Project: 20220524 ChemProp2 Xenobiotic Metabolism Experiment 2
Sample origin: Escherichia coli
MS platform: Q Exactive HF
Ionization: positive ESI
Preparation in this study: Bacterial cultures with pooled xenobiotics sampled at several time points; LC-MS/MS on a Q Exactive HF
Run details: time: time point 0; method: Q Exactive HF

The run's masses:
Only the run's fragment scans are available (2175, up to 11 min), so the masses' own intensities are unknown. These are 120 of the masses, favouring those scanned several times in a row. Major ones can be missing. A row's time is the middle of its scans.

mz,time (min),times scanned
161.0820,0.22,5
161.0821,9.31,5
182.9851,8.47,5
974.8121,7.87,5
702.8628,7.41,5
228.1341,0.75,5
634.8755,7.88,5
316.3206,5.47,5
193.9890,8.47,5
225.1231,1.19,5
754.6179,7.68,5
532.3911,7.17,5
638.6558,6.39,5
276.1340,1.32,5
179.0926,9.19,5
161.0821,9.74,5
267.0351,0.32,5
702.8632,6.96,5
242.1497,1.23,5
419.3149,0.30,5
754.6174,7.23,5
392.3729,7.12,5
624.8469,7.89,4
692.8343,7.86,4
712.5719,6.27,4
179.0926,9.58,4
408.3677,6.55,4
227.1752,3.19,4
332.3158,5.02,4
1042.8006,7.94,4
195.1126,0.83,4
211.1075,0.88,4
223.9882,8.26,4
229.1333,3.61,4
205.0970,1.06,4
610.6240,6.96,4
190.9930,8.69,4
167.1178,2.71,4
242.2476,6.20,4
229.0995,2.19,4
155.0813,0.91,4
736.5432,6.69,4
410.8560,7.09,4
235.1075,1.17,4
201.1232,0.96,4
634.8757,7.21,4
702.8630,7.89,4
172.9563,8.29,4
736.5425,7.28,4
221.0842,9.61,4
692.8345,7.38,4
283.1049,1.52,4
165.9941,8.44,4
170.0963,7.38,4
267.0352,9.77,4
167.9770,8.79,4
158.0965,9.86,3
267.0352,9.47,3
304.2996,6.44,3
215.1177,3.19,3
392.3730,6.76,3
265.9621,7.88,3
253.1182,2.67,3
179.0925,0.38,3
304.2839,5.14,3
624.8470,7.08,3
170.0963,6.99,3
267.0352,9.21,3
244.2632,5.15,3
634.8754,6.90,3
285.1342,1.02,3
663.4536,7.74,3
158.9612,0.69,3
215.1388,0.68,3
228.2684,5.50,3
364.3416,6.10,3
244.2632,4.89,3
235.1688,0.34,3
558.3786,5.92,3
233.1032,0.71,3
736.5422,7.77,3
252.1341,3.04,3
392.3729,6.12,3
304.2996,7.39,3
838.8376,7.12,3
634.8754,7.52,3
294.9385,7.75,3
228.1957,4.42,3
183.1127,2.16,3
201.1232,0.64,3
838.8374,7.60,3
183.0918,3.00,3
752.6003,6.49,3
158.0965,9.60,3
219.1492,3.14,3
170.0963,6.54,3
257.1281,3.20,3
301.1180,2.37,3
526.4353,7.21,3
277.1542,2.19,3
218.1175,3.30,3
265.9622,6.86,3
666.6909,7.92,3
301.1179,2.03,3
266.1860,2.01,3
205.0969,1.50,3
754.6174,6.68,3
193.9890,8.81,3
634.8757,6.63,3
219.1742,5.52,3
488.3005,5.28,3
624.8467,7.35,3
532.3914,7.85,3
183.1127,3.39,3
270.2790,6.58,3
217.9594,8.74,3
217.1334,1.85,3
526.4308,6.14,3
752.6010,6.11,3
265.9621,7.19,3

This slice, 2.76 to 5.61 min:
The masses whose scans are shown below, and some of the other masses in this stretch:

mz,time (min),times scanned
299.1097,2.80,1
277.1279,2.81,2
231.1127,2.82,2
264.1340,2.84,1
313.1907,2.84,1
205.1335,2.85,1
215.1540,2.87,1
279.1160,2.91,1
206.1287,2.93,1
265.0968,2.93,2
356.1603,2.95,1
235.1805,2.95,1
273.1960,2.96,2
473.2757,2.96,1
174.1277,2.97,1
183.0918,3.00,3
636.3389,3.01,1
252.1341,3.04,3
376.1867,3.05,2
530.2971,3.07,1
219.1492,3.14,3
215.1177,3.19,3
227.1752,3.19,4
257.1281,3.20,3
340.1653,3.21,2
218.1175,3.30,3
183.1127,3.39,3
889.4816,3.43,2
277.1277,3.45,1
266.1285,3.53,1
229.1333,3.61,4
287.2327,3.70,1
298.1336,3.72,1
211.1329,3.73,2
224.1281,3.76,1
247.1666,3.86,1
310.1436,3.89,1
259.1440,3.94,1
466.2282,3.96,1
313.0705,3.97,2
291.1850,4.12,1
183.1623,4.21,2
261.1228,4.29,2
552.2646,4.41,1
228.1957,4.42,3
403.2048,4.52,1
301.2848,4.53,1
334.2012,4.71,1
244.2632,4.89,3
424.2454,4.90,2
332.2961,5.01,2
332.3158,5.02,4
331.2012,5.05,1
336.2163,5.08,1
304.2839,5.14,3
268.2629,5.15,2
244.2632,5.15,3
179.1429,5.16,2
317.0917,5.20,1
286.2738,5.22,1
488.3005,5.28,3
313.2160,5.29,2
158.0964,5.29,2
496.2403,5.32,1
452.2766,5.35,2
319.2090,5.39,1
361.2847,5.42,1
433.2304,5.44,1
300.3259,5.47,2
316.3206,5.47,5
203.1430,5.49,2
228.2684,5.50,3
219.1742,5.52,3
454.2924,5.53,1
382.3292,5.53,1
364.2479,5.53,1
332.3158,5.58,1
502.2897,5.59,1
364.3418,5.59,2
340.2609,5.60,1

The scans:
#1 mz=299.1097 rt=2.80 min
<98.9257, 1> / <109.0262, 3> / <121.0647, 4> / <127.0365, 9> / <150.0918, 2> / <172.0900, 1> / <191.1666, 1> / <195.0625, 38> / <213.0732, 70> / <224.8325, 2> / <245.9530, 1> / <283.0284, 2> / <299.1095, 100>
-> Likely 3R-[3R-(3R-Hydroxybutyryloxy)-butyryloxy)buteric acid, CC(O)CC(=O)OC(C)CC(=O)OC(C)CC(=O)O (C12H20O7, [M+Na]+).
Ranked candidates for C12H20O7 [M+Na]+:
- 3R-[3R-(3R-Hydroxybutyryloxy)-butyryloxy)buteric acid, CC(O)CC(=O)OC(C)CC(=O)OC(C)CC(=O)O: 71%
- not listed: 29%
Peak assignments:
- 121.0647 C8H9O+
- 127.0365 C4H8NaO3+
- 195.0625 C8H12NaO4+
- 213.0732 C8H14NaO5+ loss of C4H6O2
- 299.1095 C12H20NaO7+ (precursor)

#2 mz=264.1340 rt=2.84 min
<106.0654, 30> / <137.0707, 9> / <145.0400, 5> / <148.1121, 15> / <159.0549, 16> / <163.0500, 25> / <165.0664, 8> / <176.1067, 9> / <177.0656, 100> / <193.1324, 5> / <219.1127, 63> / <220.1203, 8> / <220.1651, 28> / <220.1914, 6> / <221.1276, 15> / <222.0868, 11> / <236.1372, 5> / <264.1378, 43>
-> Best ion formula, uncertain: C13H18N3O3+.
Peak assignments:
- 106.0654 C7H8N+
- 137.0707 C7H9N2O+
- 145.0400 C8H5N2O+
- 148.1121 C10H14N+
- 159.0549 C9H7N2O+
- 163.0500 C8H7N2O2+
- 165.0664 C8H9N2O2+ loss of C5H9NO
- 176.1067 C11H14NO+ loss of C2H4N2O2
- 177.0656 C9H9N2O2+ loss of C4H9NO
- 219.1127 C12H15N2O2+ loss of CH3NO
- 221.1276 C12H17N2O2+ loss of HNCO
- 222.0868 C10H12N3O3+ loss of C3H6

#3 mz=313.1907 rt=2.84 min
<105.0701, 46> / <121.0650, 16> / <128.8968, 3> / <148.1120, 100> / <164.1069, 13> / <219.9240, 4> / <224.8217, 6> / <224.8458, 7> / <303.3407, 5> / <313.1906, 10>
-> Ion formula C19H25N2O2+; adduct and structure open. Likely class: Carboxylic acids and derivatives.
Peak assignments:
- 105.0701 C8H9+
- 121.0650 C8H9O+
- 148.1120 C10H14N+
- 164.1069 C10H14NO+
- 313.1906 C19H25N2O2+ (precursor)

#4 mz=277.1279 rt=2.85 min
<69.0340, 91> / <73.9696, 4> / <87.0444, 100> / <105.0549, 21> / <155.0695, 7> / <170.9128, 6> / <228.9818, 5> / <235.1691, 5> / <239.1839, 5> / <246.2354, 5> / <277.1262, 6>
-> Elutes with scan 1, and the two masses fit one molecule, C12H20O7, as [M+Na]+ there and [M+H]+ here. That would make the ion C12H21O7+.
Ranked candidates for C12H20O7 [M+H]+:
- 3R-[3R-(3R-Hydroxybutyryloxy)-butyryloxy)buteric acid, CC(O)CC(=O)OC(C)CC(=O)OC(C)CC(=O)O: 61%
- not listed: 39%
Peak assignments:
- 69.0340 C4H5O+
- 87.0444 C4H7O2+
- 105.0549 C4H9O3+
- 155.0695 C8H11O3+
- 277.1262 C12H21O7+ (precursor)

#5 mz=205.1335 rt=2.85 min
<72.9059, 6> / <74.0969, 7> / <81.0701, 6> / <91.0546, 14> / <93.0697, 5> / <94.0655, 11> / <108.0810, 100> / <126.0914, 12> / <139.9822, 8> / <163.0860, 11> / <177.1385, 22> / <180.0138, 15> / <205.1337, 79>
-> Ion formula C12H17N2O+; adduct and structure open.
Peak assignments:
- 74.0969 C4H12N+
- 81.0701 C6H9+
- 91.0546 C7H7+
- 93.0697 C7H9+
- 94.0655 C6H8N+
- 108.0810 C7H10N+ loss of C5H7NO
- 126.0914 C7H12NO+ loss of C5H5N
- 163.0860 C9H11N2O+ loss of C3H6
- 177.1385 C11H17N2+ loss of CO
- 205.1337 C12H17N2O+ (precursor)

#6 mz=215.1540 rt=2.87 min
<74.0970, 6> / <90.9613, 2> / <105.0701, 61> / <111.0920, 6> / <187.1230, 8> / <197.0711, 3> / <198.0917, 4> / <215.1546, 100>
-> Ion formula C14H19N2+; adduct and structure open.
Peak assignments:
- 74.0970 C4H12N+
- 105.0701 C8H9+
- 111.0920 C6H11N2+
- 187.1230 C12H15N2+ loss of C2H4
- 215.1546 C14H19N2+ (precursor)

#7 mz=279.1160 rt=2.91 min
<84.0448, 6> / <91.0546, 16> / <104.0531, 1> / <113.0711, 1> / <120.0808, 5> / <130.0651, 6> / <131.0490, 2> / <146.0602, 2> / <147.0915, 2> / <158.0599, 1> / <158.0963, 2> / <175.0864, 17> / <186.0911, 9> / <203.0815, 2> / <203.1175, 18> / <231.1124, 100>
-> Ion C14H19N2O2S+, likely [M+H]+ of C14H18N2O2S; structure open. Likely class: Carboxylic acids and derivatives.
Ranked candidates for C14H18N2O2S [M+H]+:
- 3-benzyl-6-(2-methylsulfanylethyl)piperazine-2,5-dione, CSCCC1NC(=O)C(Cc2ccccc2)NC1=O (in silico): 21%
- not listed: 79%
Peak assignments:
- 84.0448 C4H6NO+
- 91.0546 C7H7+
- 120.0808 C8H10N+
- 130.0651 C9H8N+
- 175.0864 C10H11N2O+
- 186.0911 C12H12NO+ loss of C2H7NOS
- 203.1175 C12H15N2O+ loss of C2H4OS
- 231.1124 C13H15N2O2+ loss of CH4S

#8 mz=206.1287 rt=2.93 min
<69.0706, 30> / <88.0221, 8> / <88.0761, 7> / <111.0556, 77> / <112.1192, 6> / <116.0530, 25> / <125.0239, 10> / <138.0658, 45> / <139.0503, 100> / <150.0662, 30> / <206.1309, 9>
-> Ion C11H16N3O+, likely [M+H]+ of C11H15N3O; structure open.
Ranked candidates for C11H15N3O [M+H]+:
- 5-methyl-N-[(E)-pent-3-enyl]pyrazine-2-carboxamide, CC=CCCNC(=O)c1cnc(C)cn1: 24%
- N-(1-cyclopropylethyl)-5-methylpyrazine-2-carboxamide, Cc1cnc(C(=O)NC(C)C2CC2)cn1: 4%
- not listed: 72%
Peak assignments:
- 69.0706 C5H9+
- 88.0761 C4H10NO+
- 111.0556 C5H7N2O+ loss of C6H9N
- 138.0658 C6H8N3O+ loss of C5H8
- 150.0662 C7H8N3O+ loss of C4H8
- 206.1309 C11H16N3O+ (precursor)

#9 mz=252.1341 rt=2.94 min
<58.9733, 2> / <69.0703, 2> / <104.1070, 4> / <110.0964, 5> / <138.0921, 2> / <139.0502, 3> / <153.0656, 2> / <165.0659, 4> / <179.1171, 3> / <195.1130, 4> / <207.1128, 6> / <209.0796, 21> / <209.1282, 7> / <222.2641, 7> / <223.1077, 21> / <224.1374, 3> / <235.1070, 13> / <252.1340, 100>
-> Ion C12H18N3O3+, likely [M+H]+ of C12H17N3O3; structure open.
Peak assignments:
- 69.0703 C5H9+
- 104.1070 C5H14NO+
- 110.0964 C7H12N+
- 138.0921 C8H12NO+
- 139.0502 C6H7N2O2+
- 153.0656 C7H9N2O2+ loss of C5H9NO
- 165.0659 C8H9N2O2+ loss of C4H9NO
- 179.1171 C10H15N2O+ loss of C2H3NO2
- 195.1130 C10H15N2O2+ loss of C2H3NO
- 207.1128 C11H15N2O2+ loss of CH3NO
- 209.0796 C9H11N3O3+•
- 209.1282 C11H17N2O2+ loss of HNCO
- 223.1077 C11H15N2O3+ loss of CH3N
- 235.1070 C12H15N2O3+ loss of NH3
- 252.1340 C12H18N3O3+ (precursor)

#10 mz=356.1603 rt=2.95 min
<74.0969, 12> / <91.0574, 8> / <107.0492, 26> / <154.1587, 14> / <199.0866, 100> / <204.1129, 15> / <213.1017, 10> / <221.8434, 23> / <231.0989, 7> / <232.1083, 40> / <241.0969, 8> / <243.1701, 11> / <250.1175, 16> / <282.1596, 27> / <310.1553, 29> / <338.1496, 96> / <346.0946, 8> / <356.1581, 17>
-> Ion C19H22N3O4+, likely [M+H]+ of C19H21N3O4; structure open.
Peak assignments:
- 74.0969 C4H12N+
- 107.0492 C7H7O+
- 199.0866 C12H11N2O+
- 204.1129 C11H14N3O+
- 213.1017 C13H13N2O+
- 232.1083 C12H14N3O2+
- 241.0969 C14H13N2O2+
- 282.1596 C17H20N3O+ loss of C2H2O3
- 310.1553 C18H20N3O2+ loss of CH2O2
- 338.1496 C19H20N3O3+ loss of H2O
- 356.1581 C19H22N3O4+ (precursor)

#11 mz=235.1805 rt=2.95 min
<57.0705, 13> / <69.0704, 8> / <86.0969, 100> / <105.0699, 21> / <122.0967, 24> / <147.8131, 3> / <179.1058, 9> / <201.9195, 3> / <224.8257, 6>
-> Ion C14H23N2O+, likely [M+H]+ of C14H22N2O; structure open. Likely class: Carboxylic acids and derivatives.
Peak assignments:
- 57.0705 C4H9+
- 69.0704 C5H9+
- 86.0969 C5H12N+
- 105.0699 C8H9+
- 122.0967 C8H12N+

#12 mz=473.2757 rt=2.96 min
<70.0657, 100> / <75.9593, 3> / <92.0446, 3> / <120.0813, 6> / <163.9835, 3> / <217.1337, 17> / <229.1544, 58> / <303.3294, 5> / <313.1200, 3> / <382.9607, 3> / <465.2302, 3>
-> Ion C25H37N4O5+, likely [M+H]+ of C25H36N4O5; structure open. Likely class: Polypeptides.
Ranked candidates for C25H36N4O5 [M+H]+:
- CCC(C)C(NC(=O)C1CCCN1C(=O)C(Cc1ccccc1)NC(=O)C1CCCN1)C(=O)O (in silico): 16%
- CC(C)CC(NC(=O)C1CCCN1C(=O)C(Cc1ccccc1)NC(=O)C1CCCN1)C(=O)O (in silico): 5%
- not listed: 79%
Peak assignments:
- 70.0657 C4H8N+
- 120.0813 C8H10N+
- 217.1337 C13H17N2O+
- 229.1544 C11H21N2O3+

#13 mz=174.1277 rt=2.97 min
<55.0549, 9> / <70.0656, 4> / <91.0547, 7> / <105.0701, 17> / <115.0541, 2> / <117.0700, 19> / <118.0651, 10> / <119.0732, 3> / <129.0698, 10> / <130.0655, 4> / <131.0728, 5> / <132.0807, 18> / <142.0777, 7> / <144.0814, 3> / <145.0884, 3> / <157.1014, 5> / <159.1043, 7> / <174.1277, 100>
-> Ion formula C12H16N+; adduct and structure open.
Peak assignments:
- 55.0549 C4H7+
- 70.0656 C4H8N+
- 91.0547 C7H7+ loss of C5H9N
- 105.0701 C8H9+ loss of C4H7N
- 115.0541 C9H7+ loss of C3H9N
- 117.0700 C9H9+ loss of C3H7N
- 118.0651 C8H8N+ loss of C4H8
- 129.0698 C10H9+ loss of C2H7N
- 130.0655 C9H8N+ loss of C3H8
- 131.0728 C9H9N+•
- 132.0807 C9H10N+ loss of C3H6
- 142.0777 C11H10+•
- 144.0814 C10H10N+ loss of C2H6
- 145.0884 C10H11N+•
- 157.1014 C12H13+ loss of NH3
- 159.1043 C11H13N+•
- 174.1277 C12H16N+ (precursor)

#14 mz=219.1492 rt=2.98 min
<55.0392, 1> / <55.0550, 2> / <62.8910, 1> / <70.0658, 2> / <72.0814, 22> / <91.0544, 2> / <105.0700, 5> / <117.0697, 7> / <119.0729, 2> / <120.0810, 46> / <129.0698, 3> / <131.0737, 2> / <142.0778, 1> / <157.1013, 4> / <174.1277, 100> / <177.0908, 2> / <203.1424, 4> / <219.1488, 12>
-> Ion formula C13H19N2O+; adduct and structure open. Likely class: Carboxylic acids and derivatives.
Ranked candidates:
- 3-benzyl-6,6-dimethylpiperazin-2-one, CC1(C)CNC(Cc2ccccc2)C(=O)N1 as [M+H]+: 15%
- 2-[(2-hydroxy-2-phenylethyl)amino]-3-methylbutanamide, CC(C)C(NCC(O)c1ccccc1)C(N)=O as [M+H-H2O]+: 4%
- not listed: 81%
Peak assignments:
- 72.0814 C4H10N+
- 105.0700 C8H9+
- 117.0697 C9H9+
- 120.0810 C8H10N+ loss of C5H9NO
- 174.1277 C12H16N+ loss of CH3NO
- 219.1488 C13H19N2O+ (precursor)

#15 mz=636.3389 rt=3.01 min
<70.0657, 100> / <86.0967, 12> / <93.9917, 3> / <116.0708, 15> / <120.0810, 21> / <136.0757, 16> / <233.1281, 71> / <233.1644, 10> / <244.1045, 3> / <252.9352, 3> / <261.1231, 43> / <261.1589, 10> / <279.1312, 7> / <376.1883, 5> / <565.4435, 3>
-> Ion C34H46N5O7+, likely [M+H]+ of C34H45N5O7; structure open.
Ranked candidates for C34H45N5O7 [M+H]+:
- CCC(C)C(NC(=O)C(N)Cc1ccccc1)C(=O)N1CCCC1C(=O)NC(Cc1ccc(O)cc1)C(=O)N1CCCC1C(=O)O (in silico): 7%
- CC(C)CC(NC(=O)C(N)Cc1ccccc1)C(=O)N1CCCC1C(=O)NC(Cc1ccc(O)cc1)C(=O)N1CCCC1C(=O)O (in silico): 3%
- not listed: 90%
Peak assignments:
- 70.0657 C4H8N+
- 86.0967 C5H12N+
- 116.0708 C5H10NO2+
- 120.0810 C8H10N+
- 136.0757 C8H10NO+
- 233.1281 C13H17N2O2+
- 233.1644 C14H21N2O+
- 261.1231 C14H17N2O3+

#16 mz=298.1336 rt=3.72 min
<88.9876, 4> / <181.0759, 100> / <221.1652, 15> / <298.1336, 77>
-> Ion C20H16N3+, likely [M+H]+ of C20H15N3; structure open.
Peak assignments:
- 181.0759 C12H9N2+
- 298.1336 C20H16N3+ (precursor)

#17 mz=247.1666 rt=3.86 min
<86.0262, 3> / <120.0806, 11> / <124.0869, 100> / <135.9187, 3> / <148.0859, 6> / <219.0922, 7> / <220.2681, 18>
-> The ion at 124.0869 would be the monomer if this is a proton-bound dimer. Small ions: 124.0869 C6H10N3+. Ranked ion formulas (unconfirmed): C12H19N6+ 0.26. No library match.

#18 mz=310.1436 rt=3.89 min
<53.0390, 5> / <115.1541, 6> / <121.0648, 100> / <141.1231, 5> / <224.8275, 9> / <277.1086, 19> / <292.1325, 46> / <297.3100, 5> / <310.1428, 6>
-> Ion C19H20NO3+, likely [M+H]+ of C19H19NO3; structure open.
Peak assignments:
- 53.0390 C4H5+
- 121.0648 C8H9O+
- 292.1325 C19H18NO2+ loss of H2O
- 310.1428 C19H20NO3+ (precursor)

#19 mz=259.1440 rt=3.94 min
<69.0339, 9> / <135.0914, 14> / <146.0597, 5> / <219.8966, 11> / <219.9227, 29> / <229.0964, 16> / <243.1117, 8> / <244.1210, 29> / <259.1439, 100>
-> Ion C15H19N2O2+, likely [M+H]+ of C15H18N2O2; structure open.
Peak assignments:
- 69.0339 C4H5O+
- 135.0914 C8H11N2+
- 146.0597 C9H8NO+
- 229.0964 C13H13N2O2+ loss of C2H6
- 244.1210 C14H16N2O2+•
- 259.1439 C15H19N2O2+ (precursor)

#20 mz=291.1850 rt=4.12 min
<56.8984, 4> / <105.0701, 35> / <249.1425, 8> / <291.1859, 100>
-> Ion C20H23N2+, likely [M+H]+ of C20H22N2; structure open.
Peak assignments:
- 105.0701 C8H9+
- 291.1859 C20H23N2+ (precursor)

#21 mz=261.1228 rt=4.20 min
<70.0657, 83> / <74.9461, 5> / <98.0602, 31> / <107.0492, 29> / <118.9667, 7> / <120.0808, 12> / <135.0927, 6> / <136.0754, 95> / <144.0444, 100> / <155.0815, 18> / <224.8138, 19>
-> [M+H]+ of C14H16N2O3; probably cyclo(tyrosyl-prolyl), O=C1NC(Cc2ccc(O)cc2)C(=O)N2CCCC12 or a near isomer. Likely class: Carboxylic acids and derivatives.
Peak assignments:
- 70.0657 C4H8N+
- 98.0602 C5H8NO+
- 107.0492 C7H7O+
- 120.0808 C8H10N+
- 135.0927 C8H11N2+
- 136.0754 C8H10NO+
- 144.0444 C9H6NO+
- 155.0815 C7H11N2O2+

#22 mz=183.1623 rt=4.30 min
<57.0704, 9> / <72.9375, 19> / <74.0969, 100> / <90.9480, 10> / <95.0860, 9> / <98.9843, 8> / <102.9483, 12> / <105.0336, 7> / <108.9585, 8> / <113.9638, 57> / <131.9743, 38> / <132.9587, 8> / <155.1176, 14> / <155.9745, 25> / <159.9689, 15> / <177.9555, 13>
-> Small ions: 74.0969 C4H12N+. No formula scored well. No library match.

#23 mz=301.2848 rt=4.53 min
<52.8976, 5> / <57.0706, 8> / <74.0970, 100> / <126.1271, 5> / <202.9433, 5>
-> Best ion formula, uncertain: C17H37N2O2+.
Peak assignments:
- 57.0706 C4H9+
- 74.0970 C4H12N+
- 126.1271 C8H16N+

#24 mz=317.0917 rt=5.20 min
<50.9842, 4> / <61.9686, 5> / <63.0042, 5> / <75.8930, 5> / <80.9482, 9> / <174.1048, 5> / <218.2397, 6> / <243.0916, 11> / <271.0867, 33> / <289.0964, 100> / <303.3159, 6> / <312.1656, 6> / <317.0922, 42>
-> Precursor loses CO to 289.0964, CH2O2 to 271.0867, C2H2O3 to 243.0916. Ranked ion formulas (unconfirmed): C19H13N2O3+ 0.89. The first would be C19H12N2O3 as [M+H]+. Under C19H13N2O3+: assigned product ions: 289.0964 C18H13N2O2+, 271.0867 C18H11N2O+, 243.0916 C17H11N2+. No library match.

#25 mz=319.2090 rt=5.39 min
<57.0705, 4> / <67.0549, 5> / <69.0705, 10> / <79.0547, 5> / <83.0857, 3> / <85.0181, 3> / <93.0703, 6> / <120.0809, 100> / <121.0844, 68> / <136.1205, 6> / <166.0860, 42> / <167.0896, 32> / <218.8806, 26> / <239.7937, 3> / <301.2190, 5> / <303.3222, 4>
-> Best ion formula, uncertain: C19H28NO3+. What was isolated is the M+1 isotope of that ion.

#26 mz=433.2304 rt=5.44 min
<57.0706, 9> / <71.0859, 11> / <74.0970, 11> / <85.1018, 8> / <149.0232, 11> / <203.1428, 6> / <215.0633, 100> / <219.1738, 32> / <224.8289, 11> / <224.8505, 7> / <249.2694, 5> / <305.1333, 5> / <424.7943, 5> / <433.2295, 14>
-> Small ions: 71.0859 C5H11+. Ranked ion formulas (unconfirmed): C21H34N2NaO6+ 0.18. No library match.

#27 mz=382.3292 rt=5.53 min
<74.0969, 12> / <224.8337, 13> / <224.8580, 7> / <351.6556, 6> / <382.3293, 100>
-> Best ion formula, uncertain: C21H45NNaO3+. Another ion of the same compound would help confirm this.

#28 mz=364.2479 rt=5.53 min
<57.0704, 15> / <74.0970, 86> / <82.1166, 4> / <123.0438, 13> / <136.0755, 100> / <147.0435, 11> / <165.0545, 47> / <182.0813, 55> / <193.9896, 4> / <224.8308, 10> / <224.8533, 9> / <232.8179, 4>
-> [M+H]+ of C21H33NO4; probably N-Dodecanoyl-Tyrosine, CCCCCCCCCCCC(=O)NC(Cc1ccc(O)cc1)C(=O)O or a near isomer. Likely class: Carboxylic acids and derivatives.
Peak assignments:
- 57.0704 C4H9+
- 74.0970 C4H12N+
- 123.0438 C7H7O2+
- 136.0755 C8H10NO+
- 147.0435 C9H7O2+
- 165.0545 C9H9O3+
- 182.0813 C9H12NO3+

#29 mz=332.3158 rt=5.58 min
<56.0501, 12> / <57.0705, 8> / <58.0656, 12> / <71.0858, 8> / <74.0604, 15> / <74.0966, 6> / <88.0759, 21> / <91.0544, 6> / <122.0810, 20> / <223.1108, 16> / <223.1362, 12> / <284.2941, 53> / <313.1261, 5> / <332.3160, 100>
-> Best ion formula, uncertain: C19H42NO3+.
Peak assignments:
- 56.0501 C3H6N+
- 57.0705 C4H9+
- 58.0656 C3H8N+
- 71.0858 C5H11+
- 74.0604 C3H8NO+
- 74.0966 C4H12N+
- 88.0759 C4H10NO+
- 91.0544 C7H7+
- 122.0810 C4H12NO3+
- 284.2941 C18H38NO+ loss of CH4O2
- 332.3160 C19H42NO3+ (precursor)

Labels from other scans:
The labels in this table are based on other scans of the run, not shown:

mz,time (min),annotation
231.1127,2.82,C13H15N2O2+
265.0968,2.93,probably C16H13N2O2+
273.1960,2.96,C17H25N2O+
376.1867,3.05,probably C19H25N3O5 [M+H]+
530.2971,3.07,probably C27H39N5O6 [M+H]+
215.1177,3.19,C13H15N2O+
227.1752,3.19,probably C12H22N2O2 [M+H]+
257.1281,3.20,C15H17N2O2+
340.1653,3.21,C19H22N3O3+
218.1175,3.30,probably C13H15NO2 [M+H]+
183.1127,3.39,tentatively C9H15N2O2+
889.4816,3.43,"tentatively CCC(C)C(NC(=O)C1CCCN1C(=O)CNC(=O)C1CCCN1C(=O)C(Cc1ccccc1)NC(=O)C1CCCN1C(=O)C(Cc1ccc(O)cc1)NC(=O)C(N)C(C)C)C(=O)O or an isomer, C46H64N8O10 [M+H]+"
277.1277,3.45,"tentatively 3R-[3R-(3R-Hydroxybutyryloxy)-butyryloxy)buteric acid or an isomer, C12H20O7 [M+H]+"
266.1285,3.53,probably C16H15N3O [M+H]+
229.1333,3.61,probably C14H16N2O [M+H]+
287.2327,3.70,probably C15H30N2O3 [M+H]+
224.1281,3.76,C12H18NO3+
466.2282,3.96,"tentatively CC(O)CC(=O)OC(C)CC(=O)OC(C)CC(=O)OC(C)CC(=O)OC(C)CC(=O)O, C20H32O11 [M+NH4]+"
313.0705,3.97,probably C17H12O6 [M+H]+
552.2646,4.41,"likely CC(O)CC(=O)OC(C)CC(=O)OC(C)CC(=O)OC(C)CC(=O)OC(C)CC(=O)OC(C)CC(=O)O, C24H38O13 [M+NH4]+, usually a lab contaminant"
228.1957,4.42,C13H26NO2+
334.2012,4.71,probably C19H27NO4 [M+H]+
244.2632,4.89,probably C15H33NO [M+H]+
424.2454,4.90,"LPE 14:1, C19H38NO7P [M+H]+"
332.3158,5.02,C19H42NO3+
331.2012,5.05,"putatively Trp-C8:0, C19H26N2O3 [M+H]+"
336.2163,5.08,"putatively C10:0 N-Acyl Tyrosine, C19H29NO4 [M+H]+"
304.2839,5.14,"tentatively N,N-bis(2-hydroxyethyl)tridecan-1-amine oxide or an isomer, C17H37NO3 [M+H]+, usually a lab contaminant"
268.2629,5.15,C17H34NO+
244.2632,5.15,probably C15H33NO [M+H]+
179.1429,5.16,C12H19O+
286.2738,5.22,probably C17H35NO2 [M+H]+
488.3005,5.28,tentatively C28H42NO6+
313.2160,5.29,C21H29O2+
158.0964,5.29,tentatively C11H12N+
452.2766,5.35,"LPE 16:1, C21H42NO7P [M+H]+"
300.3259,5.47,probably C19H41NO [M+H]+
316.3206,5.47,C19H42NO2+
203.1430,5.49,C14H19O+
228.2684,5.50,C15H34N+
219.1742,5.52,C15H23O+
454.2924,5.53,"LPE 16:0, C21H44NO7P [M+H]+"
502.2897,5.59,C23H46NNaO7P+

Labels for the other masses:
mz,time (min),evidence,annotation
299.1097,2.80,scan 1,"likely 3R-[3R-(3R-Hydroxybutyryloxy)-butyryloxy)buteric acid, C12H20O7 [M+Na]+"
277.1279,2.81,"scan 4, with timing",probably [M+H]+ of the molecule that gives 299.1097 (C12H20O7)
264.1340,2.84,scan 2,tentatively C13H18N3O3+
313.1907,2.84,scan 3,C19H25N2O2+
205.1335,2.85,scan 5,C12H17N2O+
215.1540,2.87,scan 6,C14H19N2+
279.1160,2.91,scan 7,probably C14H18N2O2S [M+H]+
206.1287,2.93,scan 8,probably C11H15N3O [M+H]+
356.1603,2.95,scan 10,probably C19H21N3O4 [M+H]+
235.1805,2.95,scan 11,probably C14H22N2O [M+H]+
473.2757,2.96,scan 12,probably C25H36N4O5 [M+H]+
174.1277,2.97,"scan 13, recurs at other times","C12H16N+ (perhaps background, or a peak's tail)"
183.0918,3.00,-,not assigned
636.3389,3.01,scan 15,probably C34H45N5O7 [M+H]+
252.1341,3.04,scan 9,probably C12H17N3O3 [M+H]+
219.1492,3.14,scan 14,C13H19N2O+
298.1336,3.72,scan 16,probably C20H15N3 [M+H]+
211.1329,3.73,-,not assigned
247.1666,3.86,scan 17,not assigned
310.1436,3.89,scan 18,probably C19H19NO3 [M+H]+
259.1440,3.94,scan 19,probably C15H18N2O2 [M+H]+
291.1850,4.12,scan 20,probably C20H22N2 [M+H]+
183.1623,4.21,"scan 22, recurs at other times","not assigned (perhaps background, or a peak's tail)"
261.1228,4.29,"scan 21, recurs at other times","likely cyclo(tyrosyl-prolyl) or an isomer, C14H16N2O3 [M+H]+ (perhaps background, or a peak's tail)"
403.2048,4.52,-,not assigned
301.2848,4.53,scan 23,tentatively C17H37N2O2+
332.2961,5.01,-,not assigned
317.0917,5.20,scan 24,not assigned
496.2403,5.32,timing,probably [M+2Na-H]+ of the molecule that gives 452.2766 (LPE 16:1)
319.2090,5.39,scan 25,perhaps an isotope peak of C19H28NO3+
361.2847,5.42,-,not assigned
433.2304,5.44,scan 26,not assigned
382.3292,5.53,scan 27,tentatively C21H45NNaO3+
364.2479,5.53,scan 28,"likely N-Dodecanoyl-Tyrosine or an isomer, C21H33NO4 [M+H]+"
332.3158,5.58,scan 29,tentatively C19H42NO3+
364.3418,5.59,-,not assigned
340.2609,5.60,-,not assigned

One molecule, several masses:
- At 2.80 min, 2 masses probably come from one molecule, likely 3R-[3R-(3R-Hydroxybutyryloxy)-butyryloxy)buteric acid (C12H20O7): 299.1097 [M+Na]+ and 277.1279 [M+H]+.
- At 5.35 min, 2 masses probably come from one molecule, LPE 16:1 (C21H42NO7P): 452.2766 [M+H]+ and 496.2403 [M+2Na-H]+.